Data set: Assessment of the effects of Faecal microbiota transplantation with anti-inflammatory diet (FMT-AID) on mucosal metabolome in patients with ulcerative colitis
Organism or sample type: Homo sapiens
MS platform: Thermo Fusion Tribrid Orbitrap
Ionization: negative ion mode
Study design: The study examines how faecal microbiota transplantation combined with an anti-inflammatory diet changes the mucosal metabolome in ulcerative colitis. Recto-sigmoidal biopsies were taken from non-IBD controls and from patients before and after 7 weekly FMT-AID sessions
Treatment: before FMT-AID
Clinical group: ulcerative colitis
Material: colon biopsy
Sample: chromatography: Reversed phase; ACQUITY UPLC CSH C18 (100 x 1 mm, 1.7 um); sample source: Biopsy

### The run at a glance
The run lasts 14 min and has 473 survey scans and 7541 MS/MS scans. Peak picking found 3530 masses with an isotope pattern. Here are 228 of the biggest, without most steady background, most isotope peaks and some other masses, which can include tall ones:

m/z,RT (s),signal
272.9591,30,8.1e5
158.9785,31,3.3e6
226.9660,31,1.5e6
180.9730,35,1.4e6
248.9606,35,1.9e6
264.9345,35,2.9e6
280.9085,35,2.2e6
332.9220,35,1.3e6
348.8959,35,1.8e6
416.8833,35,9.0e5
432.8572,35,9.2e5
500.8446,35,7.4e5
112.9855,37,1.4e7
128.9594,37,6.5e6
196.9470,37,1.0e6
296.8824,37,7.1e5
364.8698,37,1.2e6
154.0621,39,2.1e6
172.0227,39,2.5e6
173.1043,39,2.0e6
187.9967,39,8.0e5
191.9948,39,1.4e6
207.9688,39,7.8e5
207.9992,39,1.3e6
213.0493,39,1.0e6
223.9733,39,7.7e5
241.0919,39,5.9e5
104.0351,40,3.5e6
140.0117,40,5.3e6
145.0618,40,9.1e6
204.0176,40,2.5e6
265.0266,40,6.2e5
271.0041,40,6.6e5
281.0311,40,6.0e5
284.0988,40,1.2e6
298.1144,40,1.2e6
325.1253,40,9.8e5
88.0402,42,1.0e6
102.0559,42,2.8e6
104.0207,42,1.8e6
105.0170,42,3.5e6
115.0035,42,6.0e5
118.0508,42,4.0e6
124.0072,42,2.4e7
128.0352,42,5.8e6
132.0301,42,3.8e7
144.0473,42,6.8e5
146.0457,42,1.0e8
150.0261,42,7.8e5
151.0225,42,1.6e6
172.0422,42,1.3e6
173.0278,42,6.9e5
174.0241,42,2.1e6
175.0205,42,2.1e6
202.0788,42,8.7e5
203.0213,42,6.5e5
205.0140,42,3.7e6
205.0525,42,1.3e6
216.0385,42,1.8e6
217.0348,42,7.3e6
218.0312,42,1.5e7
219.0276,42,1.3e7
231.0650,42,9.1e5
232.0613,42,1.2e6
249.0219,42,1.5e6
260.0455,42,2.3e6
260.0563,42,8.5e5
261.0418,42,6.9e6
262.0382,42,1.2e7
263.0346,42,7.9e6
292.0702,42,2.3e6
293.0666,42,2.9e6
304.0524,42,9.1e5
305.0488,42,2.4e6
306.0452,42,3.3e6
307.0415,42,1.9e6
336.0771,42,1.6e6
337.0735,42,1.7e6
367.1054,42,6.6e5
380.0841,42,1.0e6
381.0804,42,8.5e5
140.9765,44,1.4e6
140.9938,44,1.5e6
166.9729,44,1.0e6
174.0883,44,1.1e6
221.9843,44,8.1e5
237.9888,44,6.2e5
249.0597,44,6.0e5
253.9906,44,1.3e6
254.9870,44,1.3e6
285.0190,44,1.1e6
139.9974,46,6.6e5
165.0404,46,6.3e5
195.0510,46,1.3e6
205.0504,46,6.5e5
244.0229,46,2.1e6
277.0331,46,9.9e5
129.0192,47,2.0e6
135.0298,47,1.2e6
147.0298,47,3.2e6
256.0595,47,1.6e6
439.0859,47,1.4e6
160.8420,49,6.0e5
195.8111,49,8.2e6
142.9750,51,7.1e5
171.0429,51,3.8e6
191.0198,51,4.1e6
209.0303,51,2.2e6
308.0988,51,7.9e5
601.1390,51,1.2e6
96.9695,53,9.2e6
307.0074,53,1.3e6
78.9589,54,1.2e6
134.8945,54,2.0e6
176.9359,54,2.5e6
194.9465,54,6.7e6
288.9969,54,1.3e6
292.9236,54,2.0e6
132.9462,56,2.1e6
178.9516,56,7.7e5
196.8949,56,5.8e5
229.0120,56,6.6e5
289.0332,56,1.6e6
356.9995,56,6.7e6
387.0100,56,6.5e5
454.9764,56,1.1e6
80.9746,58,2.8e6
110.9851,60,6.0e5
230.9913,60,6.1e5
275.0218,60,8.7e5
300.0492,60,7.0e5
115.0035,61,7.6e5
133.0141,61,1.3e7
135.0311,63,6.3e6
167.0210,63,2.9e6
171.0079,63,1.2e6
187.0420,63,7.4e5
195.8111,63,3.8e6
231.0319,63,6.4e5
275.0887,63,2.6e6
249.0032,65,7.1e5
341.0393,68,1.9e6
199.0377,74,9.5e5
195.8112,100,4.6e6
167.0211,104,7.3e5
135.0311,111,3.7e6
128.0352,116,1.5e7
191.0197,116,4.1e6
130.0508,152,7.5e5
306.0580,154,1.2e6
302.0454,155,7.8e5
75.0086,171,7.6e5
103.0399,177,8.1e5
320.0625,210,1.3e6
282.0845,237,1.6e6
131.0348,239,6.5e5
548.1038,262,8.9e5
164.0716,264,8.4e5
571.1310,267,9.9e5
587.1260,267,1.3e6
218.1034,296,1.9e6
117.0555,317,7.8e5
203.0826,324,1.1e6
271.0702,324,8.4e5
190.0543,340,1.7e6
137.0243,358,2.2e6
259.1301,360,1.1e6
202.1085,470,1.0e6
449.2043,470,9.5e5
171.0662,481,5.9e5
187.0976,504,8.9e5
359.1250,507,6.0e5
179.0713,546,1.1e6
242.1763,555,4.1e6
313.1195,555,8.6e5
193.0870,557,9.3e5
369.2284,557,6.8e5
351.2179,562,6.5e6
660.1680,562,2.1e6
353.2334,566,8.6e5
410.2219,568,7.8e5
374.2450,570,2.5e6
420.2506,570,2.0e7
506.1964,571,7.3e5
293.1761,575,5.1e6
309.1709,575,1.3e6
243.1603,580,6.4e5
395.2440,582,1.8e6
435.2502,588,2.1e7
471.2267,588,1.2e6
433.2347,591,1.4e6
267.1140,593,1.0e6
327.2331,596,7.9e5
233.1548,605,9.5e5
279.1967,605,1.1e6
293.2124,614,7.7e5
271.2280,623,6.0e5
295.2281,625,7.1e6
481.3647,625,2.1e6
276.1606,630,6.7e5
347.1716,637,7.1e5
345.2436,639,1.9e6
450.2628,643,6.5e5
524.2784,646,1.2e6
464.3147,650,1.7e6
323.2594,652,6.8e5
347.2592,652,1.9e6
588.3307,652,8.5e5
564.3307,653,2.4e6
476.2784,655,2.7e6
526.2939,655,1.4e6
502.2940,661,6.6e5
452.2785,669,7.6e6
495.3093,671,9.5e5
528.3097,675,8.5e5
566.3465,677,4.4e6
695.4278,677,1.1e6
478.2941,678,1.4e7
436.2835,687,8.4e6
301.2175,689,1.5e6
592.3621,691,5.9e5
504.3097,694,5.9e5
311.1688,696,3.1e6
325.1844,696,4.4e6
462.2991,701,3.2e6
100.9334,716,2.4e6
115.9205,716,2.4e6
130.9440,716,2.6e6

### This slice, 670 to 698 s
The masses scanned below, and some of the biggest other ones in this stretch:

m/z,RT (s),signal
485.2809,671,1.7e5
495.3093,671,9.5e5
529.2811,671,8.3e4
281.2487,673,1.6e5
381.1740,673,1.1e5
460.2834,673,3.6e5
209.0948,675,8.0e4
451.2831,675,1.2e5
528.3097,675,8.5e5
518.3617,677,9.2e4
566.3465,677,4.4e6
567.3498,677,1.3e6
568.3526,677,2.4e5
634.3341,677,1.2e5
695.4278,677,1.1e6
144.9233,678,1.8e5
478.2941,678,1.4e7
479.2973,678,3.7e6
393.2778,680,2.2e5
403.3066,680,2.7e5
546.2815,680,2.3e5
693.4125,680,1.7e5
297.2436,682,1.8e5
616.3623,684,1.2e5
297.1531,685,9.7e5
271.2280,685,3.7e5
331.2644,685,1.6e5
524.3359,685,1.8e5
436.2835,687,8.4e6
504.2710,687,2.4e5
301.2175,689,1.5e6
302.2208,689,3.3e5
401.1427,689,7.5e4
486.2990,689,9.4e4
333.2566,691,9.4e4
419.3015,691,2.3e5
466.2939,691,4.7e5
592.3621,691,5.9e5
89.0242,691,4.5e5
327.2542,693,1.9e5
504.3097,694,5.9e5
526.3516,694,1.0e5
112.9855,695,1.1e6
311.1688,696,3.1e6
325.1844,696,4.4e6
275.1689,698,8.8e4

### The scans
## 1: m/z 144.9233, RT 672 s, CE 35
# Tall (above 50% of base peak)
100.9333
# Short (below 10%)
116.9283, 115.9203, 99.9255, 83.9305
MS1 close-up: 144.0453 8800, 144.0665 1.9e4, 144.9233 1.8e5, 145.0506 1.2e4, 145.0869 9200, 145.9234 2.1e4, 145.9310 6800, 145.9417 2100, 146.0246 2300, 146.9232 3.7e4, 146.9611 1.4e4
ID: Reads as inorganic or metal-containing ion.

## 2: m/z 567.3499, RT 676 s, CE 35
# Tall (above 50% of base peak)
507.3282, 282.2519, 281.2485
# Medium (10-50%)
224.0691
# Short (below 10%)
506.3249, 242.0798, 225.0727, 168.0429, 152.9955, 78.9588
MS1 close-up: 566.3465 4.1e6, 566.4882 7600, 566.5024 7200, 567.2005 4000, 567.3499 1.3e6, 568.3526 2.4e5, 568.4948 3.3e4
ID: Composition C27H53NO9P-; not identified further. What was isolated is the M+1 isotope of that ion.

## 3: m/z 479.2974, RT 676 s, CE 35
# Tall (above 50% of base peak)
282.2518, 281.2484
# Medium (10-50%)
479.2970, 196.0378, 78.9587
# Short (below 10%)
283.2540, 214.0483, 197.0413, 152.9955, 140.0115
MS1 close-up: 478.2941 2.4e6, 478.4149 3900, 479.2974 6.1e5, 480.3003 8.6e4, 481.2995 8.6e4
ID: Composition C23H45NO7P-; not identified further. What was isolated is the M+1 isotope of that ion.

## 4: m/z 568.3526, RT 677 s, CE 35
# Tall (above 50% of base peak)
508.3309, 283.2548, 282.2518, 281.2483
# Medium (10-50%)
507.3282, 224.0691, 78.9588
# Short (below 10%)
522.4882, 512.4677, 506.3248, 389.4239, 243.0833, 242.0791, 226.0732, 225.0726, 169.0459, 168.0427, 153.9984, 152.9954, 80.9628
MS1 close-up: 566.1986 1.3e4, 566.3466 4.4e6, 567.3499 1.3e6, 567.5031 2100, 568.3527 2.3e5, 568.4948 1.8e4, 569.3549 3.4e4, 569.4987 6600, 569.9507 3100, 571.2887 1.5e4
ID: Ion formula probably C27H53NO9P-. What was isolated is the M+2 isotope of that ion.

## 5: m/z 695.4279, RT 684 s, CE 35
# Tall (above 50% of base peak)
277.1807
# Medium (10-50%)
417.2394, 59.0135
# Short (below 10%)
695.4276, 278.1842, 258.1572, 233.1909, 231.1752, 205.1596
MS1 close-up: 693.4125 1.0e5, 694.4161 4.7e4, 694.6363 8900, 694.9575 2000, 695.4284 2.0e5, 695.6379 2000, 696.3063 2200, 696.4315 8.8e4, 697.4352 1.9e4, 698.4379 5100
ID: Neutral formula C40H60N2O8 ([M-H]-); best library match Antioxidant 697, SMILES CC(C)(C)c1cc(CCC(=O)OCCNC(=O)C(=O)NCCOC(=O)CCc2cc(C(C)(C)C)c(O)c(C(C)(C)C)c2)cc(C(C)(C)C)c1O.
Peak assignments: 59.0135 = C2H3O2- acetate or sugar cross-ring ion; 205.1596 = C14H21O- (piece *c1cc(C(C)(C)C)c(O)c(C(C)(C)C)c1); 233.1909 = C16H25O- (piece *CCc1cc(C(C)(C)C)c(O)c(C(C)(C)C)c1); 277.1807 = C17H25O3- (piece *OC(=O)CCc1cc(C(C)(C)C)c(O)c(C(C)(C)C)c1); 417.2394 = C23H33N2O5-; 695.4276 = C40H59N2O8- (precursor)

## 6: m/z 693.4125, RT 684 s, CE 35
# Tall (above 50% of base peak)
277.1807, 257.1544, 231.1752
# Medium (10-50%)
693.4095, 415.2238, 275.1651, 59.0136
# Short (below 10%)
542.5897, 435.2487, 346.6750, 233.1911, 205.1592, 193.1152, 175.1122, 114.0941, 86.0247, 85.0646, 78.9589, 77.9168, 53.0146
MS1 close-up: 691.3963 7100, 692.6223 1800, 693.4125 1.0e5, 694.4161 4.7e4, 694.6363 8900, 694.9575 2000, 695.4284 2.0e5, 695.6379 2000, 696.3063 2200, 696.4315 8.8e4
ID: Likely formula C40H58N2O8 ([M-H]-, ion C40H57N2O8-). Likely class: Carboxylic acids and derivatives.
Ranked candidates for C40H58N2O8 [M-H]-: CC(C)(C)c1cc(C=CC(=O)OCCNC(=O)C(=O)NCCOC(=O)CCc2cc(C(C)(C)C)c(O)c(C(C)(C)C)c2)cc(C(C)(C)C)c1O (in silico) 0.22; not listed 0.78
Peak assignments: 59.0136 = C2H3O2-; 205.1592 = C14H21O-; 231.1752 = C16H23O-; 233.1911 = C16H25O-; 257.1544 = C17H21O2-; 275.1651 = C17H23O3-; 277.1807 = C17H25O3-; 415.2238 = C23H31N2O5-; 435.2487 = C23H35N2O6-; 693.4095 = C40H57N2O8- (precursor)

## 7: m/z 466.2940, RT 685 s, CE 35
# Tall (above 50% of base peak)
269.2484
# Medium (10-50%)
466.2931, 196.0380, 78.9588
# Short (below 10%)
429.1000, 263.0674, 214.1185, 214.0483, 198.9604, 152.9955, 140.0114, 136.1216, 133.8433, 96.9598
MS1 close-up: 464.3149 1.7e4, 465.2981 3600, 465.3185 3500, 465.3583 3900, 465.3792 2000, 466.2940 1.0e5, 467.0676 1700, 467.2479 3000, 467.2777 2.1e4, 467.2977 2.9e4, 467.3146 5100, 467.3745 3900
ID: LPE 17:0, C22H46NO7P, [M-H]-; lysophosphatidylethanolamine by its class-specific fragments. Branching and the place of the chain on the backbone are not determined.
Peak assignments: 78.9588 = O3P-; 140.0114 = C2H7NO4P-; 196.0380 = C5H11NO5P-; 269.2484 = C17H33O2-; 466.2931 = C22H45NO7P- (precursor)

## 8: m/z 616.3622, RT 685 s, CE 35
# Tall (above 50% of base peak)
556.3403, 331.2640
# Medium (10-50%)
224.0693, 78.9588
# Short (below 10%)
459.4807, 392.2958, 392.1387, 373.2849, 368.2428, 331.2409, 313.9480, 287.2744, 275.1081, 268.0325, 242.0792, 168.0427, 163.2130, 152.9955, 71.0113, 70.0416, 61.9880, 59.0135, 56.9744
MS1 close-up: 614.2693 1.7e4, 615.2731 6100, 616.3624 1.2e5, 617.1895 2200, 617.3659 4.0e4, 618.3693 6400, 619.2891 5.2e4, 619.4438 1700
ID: lysophosphatidylcholine; LPC 22:4; C30H54NO7P; [M+HCOO]-.
Peak assignments: 78.9588 = O3P-; 152.9955 = C3H6O5P-; 168.0427 = C4H11NO4P-; 224.0693 = C7H15NO5P-; 242.0792 = C7H17NO6P-; 331.2640 = C22H35O2-; 556.3403 = C29H51NO7P- (loss of C2H4O2)

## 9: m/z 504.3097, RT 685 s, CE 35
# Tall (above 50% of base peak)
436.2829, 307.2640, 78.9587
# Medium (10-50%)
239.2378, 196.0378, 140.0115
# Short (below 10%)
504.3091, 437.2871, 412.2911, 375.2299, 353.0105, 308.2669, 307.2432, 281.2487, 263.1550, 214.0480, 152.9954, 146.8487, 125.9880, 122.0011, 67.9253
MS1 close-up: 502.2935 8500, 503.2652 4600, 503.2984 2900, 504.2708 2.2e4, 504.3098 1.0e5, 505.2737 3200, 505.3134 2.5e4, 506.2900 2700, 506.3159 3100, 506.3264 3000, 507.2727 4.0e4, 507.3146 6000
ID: LPE 20:2, C25H48NO7P, [M-H]-; lysophosphatidylethanolamine by its class-specific fragments.
Peak assignments: 78.9587 = O3P-; 140.0115 = C2H7NO4P-; 152.9954 = C3H6O5P-; 196.0378 = C5H11NO5P-; 239.2378 = C16H31O-; 307.2640 = C20H35O2-; 375.2299 = C19H36O5P-; 436.2829 = C21H43NO6P- (loss of C4H4O); 504.3091 = C25H47NO7P- (precursor)

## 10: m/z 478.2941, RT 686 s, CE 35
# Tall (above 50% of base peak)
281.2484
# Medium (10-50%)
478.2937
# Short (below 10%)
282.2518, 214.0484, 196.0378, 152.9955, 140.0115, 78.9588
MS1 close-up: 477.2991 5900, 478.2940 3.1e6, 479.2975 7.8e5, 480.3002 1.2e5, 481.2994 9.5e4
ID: LPE 18:1, C23H46NO7P, [M-H]-; lysophosphatidylethanolamine by its class-specific fragments. The chain is known only by its carbons and double bonds.
Peak assignments: 78.9588 = O3P-; 196.0378 = C5H11NO5P-; 281.2484 = C18H33O2-; 478.2937 = C23H45NO7P- (precursor)

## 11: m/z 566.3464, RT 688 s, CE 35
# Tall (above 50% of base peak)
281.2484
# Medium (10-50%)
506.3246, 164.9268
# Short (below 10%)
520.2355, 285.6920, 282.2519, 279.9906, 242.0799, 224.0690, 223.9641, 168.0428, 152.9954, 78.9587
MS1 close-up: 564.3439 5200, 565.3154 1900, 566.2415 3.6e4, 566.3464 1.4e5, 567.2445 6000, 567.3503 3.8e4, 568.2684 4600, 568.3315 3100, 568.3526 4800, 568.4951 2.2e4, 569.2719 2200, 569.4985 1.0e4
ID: Lipid: LPC 18:1 (C26H52NO7P, [M+HCOO]-). The chain is known only by its carbons and double bonds.
Peak assignments: 78.9587 = O3P-; 224.0690 = C7H15NO5P-; 281.2484 = C18H33O2-; 506.3246 = C25H49NO7P- (loss of C2H4O2)

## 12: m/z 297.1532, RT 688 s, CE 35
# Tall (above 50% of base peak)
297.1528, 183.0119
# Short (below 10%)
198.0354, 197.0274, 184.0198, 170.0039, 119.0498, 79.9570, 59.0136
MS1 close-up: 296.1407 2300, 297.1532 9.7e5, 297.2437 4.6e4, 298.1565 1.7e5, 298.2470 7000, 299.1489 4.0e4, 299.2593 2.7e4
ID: Likely formula C16H26O3S ([M-H]-, ion C16H25O3S-). Likely class: Benzene and substituted derivatives.
Ranked candidates for C16H26O3S [M-H]-: 4-decan-3-ylbenzenesulfonic acid, CCCCCCCC(CC)c1ccc(S(=O)(=O)O)cc1 0.19; 4-decan-2-ylbenzenesulfonic acid, CCCCCCCCC(C)c1ccc(S(=O)(=O)O)cc1 0.07; 4-decylbenzenesulfonic acid, CCCCCCCCCCc1ccc(S(=O)(=O)O)cc1 0.05; 4-decan-5-ylbenzenesulfonic acid, CCCCCC(CCCC)c1ccc(S(=O)(=O)O)cc1 0.04; C10-LAS, CCCCCCC(CCC)c1ccc(S(=O)(=O)O)cc1 0.04; not listed 0.61
Peak assignments: 183.0119 = C8H7O3S-; 184.0198 = C8H8O3S-•; 197.0274 = C9H9O3S-; 297.1528 = C16H25O3S- (precursor)

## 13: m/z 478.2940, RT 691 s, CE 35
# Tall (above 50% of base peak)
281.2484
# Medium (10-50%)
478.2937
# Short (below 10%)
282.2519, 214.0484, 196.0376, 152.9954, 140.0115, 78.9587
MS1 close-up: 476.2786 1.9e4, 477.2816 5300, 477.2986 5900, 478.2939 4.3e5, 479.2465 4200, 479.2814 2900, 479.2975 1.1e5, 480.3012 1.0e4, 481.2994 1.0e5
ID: Level 3: LPE 18:1 | C23H46NO7P | [M-H]-. The chain is known only by its carbons and double bonds.
Peak assignments: 78.9587 = O3P-; 140.0115 = C2H7NO4P-; 196.0376 = C5H11NO5P-; 281.2484 = C18H33O2-; 478.2937 = C23H45NO7P- (precursor)

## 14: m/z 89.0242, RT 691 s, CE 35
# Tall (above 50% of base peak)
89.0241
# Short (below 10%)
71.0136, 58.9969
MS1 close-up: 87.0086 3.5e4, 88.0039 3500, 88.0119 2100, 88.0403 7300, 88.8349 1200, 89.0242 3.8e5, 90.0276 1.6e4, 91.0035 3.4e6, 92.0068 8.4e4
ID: Likely formula C3H6O3 ([M-H]-, ion C3H5O3-).
Ranked candidates for C3H6O3 [M-H]-: Dihydroxyacetone, O=C(CO)CO 0.14; Lactic acid, CC(O)C(=O)O 0.08; not listed 0.78
Peak assignments: 71.0136 = C3H3O2- (loss of H2O); 89.0241 = C3H5O3- (precursor)

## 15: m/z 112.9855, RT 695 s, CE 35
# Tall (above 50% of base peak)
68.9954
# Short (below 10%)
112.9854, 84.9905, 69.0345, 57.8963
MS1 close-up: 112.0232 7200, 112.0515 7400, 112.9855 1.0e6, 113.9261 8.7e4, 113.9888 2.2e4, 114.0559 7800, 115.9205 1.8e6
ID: Likely Trifluoroacetic acid, O=C(O)C(F)(F)F (C2HF3O2, [M-H]-). Likely class: Carboxylic acids and derivatives.
Ranked candidates for C2HF3O2 [M-H]-: Trifluoroacetic acid, O=C(O)C(F)(F)F 0.81; not listed 0.19
Peak assignments: 68.9954 = CF3- (loss of CO2); 84.9905 = CF3O- (loss of CO); 112.9854 = C2F3O2- (precursor)

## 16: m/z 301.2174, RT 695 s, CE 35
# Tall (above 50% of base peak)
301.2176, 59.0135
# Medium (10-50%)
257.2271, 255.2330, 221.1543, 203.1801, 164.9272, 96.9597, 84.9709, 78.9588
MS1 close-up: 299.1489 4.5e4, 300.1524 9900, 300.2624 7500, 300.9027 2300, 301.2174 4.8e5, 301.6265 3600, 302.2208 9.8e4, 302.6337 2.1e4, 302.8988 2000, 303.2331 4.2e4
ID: Likely formula C20H30O2 ([M-H]-, ion C20H29O2-). A better scan would help confirm this.
Peak assignments: 59.0135 = C2H3O2-; 203.1801 = C15H23- (loss of C5H6O2); 221.1543 = C14H21O2- (loss of C6H8); 257.2271 = C19H29- (loss of CO2); 301.2176 = C20H29O2- (precursor)

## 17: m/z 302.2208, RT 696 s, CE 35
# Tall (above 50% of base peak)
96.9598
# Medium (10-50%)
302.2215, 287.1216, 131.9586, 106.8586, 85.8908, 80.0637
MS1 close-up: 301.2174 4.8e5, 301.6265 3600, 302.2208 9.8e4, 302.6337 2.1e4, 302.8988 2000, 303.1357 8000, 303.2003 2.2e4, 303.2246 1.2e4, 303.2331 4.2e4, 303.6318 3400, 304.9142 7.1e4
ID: Composition C20H29O2-; not identified further. What was isolated is the M+1 isotope of that ion.

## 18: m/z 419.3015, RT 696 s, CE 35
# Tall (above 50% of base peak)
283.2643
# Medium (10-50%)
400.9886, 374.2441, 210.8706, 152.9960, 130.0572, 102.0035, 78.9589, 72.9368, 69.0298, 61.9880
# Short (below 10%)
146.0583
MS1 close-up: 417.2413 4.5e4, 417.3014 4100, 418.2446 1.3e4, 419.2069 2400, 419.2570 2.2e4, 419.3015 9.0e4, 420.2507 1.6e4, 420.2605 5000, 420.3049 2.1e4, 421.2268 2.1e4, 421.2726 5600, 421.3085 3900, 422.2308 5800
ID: Ion formula probably C22H43O7-. Much of the strong signal is not assigned to this ion.

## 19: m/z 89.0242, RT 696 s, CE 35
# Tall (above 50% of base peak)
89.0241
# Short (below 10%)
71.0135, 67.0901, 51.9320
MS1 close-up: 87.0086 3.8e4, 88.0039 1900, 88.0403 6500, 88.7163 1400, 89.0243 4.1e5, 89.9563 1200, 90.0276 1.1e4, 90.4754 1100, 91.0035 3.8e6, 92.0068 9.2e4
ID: Ion formula probably C3H5O3-. Possibly formed in the source.

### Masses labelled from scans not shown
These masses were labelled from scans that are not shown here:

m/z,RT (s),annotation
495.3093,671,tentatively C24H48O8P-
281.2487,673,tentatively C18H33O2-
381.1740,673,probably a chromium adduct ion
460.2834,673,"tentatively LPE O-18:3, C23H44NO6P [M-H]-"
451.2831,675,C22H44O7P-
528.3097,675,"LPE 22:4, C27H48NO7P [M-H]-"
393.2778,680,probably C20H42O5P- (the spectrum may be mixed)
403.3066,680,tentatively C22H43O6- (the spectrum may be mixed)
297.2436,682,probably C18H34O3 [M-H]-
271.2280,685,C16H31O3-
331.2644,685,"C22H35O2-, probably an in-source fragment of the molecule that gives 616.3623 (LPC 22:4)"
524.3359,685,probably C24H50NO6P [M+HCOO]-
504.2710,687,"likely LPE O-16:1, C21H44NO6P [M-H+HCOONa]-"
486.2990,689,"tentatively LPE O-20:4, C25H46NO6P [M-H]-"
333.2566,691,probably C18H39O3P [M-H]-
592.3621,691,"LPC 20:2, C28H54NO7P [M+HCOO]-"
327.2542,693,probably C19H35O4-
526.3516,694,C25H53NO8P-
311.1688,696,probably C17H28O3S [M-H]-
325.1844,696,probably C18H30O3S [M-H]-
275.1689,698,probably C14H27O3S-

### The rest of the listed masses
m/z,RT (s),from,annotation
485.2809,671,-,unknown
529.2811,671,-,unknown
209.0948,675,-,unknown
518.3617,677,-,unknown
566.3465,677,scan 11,"LPC 18:1, C26H52NO7P [M+HCOO]-"
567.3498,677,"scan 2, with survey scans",probably an isotope peak of 566.3465
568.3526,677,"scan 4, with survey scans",probably an isotope peak of 566.3465
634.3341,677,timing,probably [M+HCOO+HCOONa]- of the molecule that gives 566.3465 (LPC 18:1)
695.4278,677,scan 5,"putatively Antioxidant 697, C40H60N2O8 [M-H]-, usually a lab contaminant"
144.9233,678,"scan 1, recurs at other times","probably an inorganic or metal-containing ion (perhaps background, or a peak's tail)"
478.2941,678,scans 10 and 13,"LPE 18:1, C23H46NO7P [M-H]-"
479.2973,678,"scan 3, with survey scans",probably an isotope peak of 478.2941
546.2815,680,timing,probably [M-H+HCOONa]- of the molecule that gives 478.2941 (LPE 18:1)
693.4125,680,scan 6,probably C40H58N2O8 [M-H]-
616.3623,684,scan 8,"LPC 22:4, C30H54NO7P [M+HCOO]-"
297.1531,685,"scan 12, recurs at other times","probably C16H26O3S [M-H]- (perhaps background, or a peak's tail)"
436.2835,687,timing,probably [M-H]- of the molecule that gives 504.2710 (likely LPE O-16:1)
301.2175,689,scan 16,probably C20H30O2 [M-H]-
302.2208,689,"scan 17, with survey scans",probably an isotope peak of 301.2175
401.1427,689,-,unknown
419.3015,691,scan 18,tentatively C22H43O7- (the spectrum may be mixed)
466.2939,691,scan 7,"LPE 17:0, C22H46NO7P [M-H]-"
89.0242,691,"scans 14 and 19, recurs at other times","probably C3H6O3 [M-H]- (perhaps background, or a peak's tail)"
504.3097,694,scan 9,"LPE 20:2, C25H48NO7P [M-H]-"
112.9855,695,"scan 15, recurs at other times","likely Trifluoroacetic acid, C2HF3O2 [M-H]-, usually a lab contaminant (perhaps background, or a peak's tail)"

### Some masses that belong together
- At 677 s, 2 masses probably come from one molecule, LPC 18:1 (C26H52NO7P): 566.3465 [M+HCOO]- and 634.3341 [M+HCOO+HCOONa]-.
- At 678 s, 2 masses probably come from one molecule, LPE 18:1 (C23H46NO7P): 478.2941 [M-H]- and 546.2815 [M-H+HCOONa]-.
- At 684 s, 2 masses probably come from one molecule, LPC 22:4 (C30H54NO7P): 616.3623 [M+HCOO]- and 331.2644 fragment.
- At 687 s, 2 masses probably come from one molecule, likely LPE O-16:1 (C21H44NO6P): 504.2710 [M-H+HCOONa]- and 436.2835 [M-H]-.